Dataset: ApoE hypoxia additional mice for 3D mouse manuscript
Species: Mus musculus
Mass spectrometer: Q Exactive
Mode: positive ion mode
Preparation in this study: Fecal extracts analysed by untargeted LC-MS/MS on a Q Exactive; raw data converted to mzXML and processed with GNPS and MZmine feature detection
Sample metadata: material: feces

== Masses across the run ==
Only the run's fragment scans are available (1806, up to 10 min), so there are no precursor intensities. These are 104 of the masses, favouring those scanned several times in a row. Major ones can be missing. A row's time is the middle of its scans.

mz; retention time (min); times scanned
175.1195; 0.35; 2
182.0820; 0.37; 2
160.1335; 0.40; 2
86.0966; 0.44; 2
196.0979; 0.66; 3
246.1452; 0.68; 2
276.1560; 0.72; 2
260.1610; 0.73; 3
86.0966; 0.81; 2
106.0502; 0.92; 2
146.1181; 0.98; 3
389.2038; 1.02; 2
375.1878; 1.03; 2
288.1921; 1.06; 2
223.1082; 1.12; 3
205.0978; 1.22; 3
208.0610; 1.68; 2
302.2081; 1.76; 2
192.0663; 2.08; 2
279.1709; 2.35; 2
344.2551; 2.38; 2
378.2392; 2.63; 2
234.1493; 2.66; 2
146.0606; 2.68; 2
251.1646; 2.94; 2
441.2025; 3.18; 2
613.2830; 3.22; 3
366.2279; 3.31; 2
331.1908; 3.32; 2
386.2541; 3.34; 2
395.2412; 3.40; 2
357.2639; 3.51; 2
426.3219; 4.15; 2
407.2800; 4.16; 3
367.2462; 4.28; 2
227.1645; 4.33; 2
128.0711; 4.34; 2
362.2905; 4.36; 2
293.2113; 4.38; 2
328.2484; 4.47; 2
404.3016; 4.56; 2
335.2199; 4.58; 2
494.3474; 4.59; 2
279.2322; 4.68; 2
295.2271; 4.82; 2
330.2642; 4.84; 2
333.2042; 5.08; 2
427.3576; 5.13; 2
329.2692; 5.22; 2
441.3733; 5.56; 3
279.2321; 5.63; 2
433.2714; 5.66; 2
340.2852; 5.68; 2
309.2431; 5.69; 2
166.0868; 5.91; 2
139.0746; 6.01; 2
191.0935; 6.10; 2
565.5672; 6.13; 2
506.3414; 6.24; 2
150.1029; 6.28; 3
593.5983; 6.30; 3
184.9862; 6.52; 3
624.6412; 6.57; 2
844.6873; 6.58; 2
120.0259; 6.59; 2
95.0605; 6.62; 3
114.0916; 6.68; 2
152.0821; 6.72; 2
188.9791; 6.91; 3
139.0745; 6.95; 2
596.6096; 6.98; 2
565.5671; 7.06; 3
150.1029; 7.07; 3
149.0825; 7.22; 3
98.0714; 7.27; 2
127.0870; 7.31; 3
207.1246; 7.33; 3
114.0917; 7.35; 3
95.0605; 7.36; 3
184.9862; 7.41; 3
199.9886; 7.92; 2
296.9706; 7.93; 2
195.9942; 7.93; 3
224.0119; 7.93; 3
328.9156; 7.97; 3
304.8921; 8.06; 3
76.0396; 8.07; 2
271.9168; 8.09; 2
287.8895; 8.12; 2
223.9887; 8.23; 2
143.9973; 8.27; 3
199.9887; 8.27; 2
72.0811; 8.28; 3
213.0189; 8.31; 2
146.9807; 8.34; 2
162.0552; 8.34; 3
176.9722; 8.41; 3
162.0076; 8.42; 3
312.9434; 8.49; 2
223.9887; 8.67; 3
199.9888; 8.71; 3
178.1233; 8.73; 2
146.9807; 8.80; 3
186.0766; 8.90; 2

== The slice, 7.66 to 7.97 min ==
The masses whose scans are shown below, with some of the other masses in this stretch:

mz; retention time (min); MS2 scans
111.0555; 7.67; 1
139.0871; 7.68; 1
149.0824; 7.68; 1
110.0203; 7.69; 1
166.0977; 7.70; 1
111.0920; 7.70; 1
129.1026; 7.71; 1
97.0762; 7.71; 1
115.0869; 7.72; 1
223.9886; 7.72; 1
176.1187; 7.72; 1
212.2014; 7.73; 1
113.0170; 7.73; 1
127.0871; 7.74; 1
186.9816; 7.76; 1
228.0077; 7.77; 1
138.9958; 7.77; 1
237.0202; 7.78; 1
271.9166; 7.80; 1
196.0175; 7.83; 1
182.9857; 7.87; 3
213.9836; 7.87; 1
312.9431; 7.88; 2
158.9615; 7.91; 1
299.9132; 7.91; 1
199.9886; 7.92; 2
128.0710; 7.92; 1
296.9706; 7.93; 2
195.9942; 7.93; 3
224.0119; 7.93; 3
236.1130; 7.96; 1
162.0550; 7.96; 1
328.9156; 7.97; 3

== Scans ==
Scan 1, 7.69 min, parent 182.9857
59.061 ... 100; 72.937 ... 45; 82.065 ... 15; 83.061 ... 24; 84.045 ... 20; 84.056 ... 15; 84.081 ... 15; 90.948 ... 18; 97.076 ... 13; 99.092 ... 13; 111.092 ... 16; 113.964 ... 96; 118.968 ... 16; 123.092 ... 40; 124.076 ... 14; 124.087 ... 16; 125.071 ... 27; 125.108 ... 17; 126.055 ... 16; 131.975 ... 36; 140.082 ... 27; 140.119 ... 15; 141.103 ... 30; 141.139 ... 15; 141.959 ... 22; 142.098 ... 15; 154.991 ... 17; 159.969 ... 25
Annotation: Likely inorganic or metal-containing ion. A better scan would help confirm this. (p = 0.78)

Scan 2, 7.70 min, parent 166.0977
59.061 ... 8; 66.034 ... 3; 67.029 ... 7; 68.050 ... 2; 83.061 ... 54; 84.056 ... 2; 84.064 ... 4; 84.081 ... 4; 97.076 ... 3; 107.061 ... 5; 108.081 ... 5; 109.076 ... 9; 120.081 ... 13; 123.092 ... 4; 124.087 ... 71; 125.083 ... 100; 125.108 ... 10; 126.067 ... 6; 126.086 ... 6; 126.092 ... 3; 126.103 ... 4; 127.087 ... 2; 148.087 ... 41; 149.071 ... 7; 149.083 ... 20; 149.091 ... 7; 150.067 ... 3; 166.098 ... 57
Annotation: Likely formula C8H11N3O ([M+H]+, ion C8H12N3O+). (p = 0.94).
Assigned peaks: 59.061 = C2H7N2+; 67.029 = C3H3N2+ (C5H9NO lost); 83.061 = C4H7N2+ (C4H5NO lost); 107.061 = C6H7N2+ (C2H5NO lost); 108.081 = C7H10N+ (CH2N2O lost); 109.076 = C6H9N2+ (C2H3NO lost); 123.092 = C7H11N2+ (HNCO lost); 124.087 = C6H10N3+ (C2H2O lost); 126.067 = C5H8N3O+ (C3H4 lost); 148.087 = C8H10N3+ (H2O lost); 149.071 = C8H9N2O+ (NH3 lost); 166.098 = C8H12N3O+ (precursor)

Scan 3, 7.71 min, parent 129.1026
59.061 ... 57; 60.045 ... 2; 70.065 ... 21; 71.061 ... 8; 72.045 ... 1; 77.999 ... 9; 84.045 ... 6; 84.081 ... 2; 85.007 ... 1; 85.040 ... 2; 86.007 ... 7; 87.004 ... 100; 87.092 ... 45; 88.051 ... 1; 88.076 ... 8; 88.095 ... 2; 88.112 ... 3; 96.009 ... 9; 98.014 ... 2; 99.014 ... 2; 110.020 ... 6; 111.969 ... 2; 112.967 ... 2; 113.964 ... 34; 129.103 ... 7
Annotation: Likely formula C6H12N2O ([M+H]+, ion C6H13N2O+). Some main peaks are unassigned, so the spectrum may be mixed.

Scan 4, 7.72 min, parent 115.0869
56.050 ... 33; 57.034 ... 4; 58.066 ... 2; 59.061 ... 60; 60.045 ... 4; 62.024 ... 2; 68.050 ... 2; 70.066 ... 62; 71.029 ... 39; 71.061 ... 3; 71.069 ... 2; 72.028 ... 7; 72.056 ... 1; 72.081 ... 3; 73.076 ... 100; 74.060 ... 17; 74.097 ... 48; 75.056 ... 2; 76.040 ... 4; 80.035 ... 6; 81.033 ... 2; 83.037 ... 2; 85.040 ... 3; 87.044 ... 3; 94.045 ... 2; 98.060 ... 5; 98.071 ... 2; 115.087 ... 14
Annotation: Likely formula C5H10N2O ([M+H]+, ion C5H11N2O+). (p = 0.88).
Assigned peaks: 56.050 = C3H6N+ (C2H5NO lost); 57.034 = C3H5O+ (C2H6N2 lost); 59.061 = C2H7N2+ (C3H4O lost); 60.045 = C2H6NO+ (C3H5N lost); 70.066 = C4H8N+ (CH3NO lost); 73.076 = C3H9N2+ (C2H2O lost); 74.060 = C3H8NO+ (C2H3N lost); 98.060 = C5H8NO+ (NH3 lost); 115.087 = C5H11N2O+ (precursor)
Structure candidates for C5H10N2O [M+H]+, most likely first: N-(1-aminopropylidene)acetamide, CCC(N)=NC(C)=O 12%; N-ethanimidoyl-N-methylacetamide, CC(=N)N(C)C(C)=O 5%; something else 83%

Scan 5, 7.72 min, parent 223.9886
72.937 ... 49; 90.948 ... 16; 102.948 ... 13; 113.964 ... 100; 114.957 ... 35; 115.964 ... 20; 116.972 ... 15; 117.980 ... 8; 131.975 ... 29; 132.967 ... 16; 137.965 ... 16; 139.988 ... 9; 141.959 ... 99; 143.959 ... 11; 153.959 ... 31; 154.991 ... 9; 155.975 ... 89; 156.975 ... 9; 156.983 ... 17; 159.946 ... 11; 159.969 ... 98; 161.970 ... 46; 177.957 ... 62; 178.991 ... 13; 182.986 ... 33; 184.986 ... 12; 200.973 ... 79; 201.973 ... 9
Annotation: Likely inorganic or metal-containing ion. (p = 0.80)

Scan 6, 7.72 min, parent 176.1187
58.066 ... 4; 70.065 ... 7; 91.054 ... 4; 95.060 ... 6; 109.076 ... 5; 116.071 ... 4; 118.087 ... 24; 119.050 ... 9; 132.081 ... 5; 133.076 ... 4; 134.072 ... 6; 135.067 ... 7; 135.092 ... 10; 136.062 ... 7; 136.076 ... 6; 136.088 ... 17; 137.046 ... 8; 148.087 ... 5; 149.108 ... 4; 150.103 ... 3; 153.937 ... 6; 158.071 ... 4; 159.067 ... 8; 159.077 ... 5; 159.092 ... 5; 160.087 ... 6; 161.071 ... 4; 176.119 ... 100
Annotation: Composition C10H14N3+; not identified further. A better scan would help confirm this. (p = 0.97).
Assigned peaks: 58.066 = C3H8N+; 70.065 = C4H8N+; 91.054 = C7H7+ (C3H7N3 lost); 95.060 = C5H7N2+ (C5H7N lost); 109.076 = C6H9N2+ (C4H5N lost); 132.081 = C9H10N+ (CH4N2 lost); 133.076 = C8H9N2+ (C2H5N lost); 134.072 = C7H8N3+ (C3H6 lost); 135.092 = C8H11N2+ (C2H3N lost); 136.088 = C7H10N3+ (C3H4 lost); 148.087 = C8H10N3+ (C2H4 lost); 149.108 = C9H13N2+ (HCN lost); 150.103 = C8H12N3+ (C2H2 lost); 159.092 = C10H11N2+ (NH3 lost); 160.087 = C9H10N3+ (CH4 lost); 176.119 = C10H14N3+ (precursor)

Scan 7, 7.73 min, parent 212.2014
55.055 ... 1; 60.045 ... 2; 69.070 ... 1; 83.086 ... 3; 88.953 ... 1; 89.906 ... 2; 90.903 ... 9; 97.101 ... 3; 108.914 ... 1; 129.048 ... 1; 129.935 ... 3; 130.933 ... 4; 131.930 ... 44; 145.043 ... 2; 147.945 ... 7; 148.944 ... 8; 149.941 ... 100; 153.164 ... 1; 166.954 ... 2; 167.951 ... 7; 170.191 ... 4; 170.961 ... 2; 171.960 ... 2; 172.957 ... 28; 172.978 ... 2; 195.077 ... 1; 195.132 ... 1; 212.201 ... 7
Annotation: Ion formula probably C13H26NO+. The call may need more than this one scan. Some main peaks are unassigned, so the spectrum may be mixed.

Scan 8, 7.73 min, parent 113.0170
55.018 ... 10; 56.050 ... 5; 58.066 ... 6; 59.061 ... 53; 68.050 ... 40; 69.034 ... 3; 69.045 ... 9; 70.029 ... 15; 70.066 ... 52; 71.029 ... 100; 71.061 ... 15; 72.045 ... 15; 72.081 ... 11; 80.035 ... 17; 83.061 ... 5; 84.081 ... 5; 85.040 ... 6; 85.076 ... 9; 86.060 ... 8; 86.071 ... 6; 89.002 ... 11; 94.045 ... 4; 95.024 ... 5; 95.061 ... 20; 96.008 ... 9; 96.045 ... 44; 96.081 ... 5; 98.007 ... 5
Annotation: No annotation.

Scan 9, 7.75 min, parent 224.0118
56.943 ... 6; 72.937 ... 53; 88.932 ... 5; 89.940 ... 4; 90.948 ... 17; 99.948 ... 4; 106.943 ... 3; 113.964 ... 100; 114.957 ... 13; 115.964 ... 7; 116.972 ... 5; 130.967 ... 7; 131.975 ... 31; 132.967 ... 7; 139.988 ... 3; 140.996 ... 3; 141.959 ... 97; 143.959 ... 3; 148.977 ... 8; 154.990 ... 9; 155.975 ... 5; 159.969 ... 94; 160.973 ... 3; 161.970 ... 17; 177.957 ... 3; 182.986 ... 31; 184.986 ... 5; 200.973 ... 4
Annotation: Likely inorganic or metal-containing ion. (p = 0.80)

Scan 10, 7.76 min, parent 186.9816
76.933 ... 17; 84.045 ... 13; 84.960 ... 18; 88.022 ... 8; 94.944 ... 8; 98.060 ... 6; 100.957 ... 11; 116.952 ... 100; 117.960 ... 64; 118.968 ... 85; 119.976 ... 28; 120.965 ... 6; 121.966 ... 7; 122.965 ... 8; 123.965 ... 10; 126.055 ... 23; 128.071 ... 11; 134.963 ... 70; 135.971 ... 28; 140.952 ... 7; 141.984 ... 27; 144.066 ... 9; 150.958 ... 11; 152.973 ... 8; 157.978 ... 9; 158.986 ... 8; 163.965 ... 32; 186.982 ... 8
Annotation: Likely inorganic or metal-containing ion. (p = 0.80)

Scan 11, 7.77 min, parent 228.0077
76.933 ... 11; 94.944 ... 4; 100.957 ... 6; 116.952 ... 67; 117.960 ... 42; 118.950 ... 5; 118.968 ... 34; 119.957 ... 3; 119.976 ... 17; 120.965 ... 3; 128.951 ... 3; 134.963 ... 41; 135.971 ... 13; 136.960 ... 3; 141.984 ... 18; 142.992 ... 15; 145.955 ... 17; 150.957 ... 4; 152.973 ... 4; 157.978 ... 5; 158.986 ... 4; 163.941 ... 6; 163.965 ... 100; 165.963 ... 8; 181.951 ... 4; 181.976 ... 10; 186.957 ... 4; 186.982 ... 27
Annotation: Likely inorganic or metal-containing ion. (p = 0.80)

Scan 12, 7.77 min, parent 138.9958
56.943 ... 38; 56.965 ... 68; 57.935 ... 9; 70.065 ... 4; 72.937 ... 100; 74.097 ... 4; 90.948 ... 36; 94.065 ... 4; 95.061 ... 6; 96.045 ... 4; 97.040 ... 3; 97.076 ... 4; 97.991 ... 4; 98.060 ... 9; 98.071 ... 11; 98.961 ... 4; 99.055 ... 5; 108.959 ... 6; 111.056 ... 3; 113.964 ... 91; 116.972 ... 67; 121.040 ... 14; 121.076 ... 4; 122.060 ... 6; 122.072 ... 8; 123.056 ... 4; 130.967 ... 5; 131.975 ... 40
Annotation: Likely inorganic or metal-containing ion. (p = 0.80)

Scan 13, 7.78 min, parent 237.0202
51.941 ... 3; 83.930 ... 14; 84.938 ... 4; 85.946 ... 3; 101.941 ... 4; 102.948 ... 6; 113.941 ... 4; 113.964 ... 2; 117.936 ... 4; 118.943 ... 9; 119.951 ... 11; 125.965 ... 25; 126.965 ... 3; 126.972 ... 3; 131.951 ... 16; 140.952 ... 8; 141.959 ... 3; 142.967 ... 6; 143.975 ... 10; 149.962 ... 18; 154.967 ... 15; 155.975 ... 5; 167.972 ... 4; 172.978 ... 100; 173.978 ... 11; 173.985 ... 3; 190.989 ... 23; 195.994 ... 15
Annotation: Likely inorganic or metal-containing ion. (p = 0.80)

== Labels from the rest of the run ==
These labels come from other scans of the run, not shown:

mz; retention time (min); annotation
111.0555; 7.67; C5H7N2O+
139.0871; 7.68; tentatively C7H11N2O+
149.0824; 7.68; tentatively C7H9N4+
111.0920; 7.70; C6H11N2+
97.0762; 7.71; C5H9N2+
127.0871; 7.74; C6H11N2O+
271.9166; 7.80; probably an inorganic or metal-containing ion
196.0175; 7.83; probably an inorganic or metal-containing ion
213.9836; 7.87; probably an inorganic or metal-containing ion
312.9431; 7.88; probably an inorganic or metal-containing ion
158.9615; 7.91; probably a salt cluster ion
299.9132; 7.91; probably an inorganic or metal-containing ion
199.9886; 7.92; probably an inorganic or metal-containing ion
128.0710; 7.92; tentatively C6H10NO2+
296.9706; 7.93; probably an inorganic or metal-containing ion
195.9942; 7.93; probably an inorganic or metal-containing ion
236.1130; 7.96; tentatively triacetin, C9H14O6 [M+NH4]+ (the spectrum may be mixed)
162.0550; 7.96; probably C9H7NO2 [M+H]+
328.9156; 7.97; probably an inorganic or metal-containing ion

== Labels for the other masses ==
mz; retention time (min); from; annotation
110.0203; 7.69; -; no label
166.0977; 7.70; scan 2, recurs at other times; probably C8H11N3O [M+H]+ (perhaps background, or a peak's tail)
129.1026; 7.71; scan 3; probably C6H12N2O [M+H]+ (the spectrum may be mixed)
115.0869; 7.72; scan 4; probably C5H10N2O [M+H]+
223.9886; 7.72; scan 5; probably an inorganic or metal-containing ion
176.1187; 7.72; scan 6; probably C10H14N3+
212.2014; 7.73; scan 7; tentatively C13H26NO+ (the spectrum may be mixed)
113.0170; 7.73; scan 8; no label
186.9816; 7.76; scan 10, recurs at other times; probably an inorganic or metal-containing ion (perhaps background, or a peak's tail)
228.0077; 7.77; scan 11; probably an inorganic or metal-containing ion
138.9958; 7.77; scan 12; probably an inorganic or metal-containing ion
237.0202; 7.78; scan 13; probably an inorganic or metal-containing ion
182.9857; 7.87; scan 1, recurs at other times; probably an inorganic or metal-containing ion (perhaps background, or a peak's tail)
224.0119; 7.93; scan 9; probably an inorganic or metal-containing ion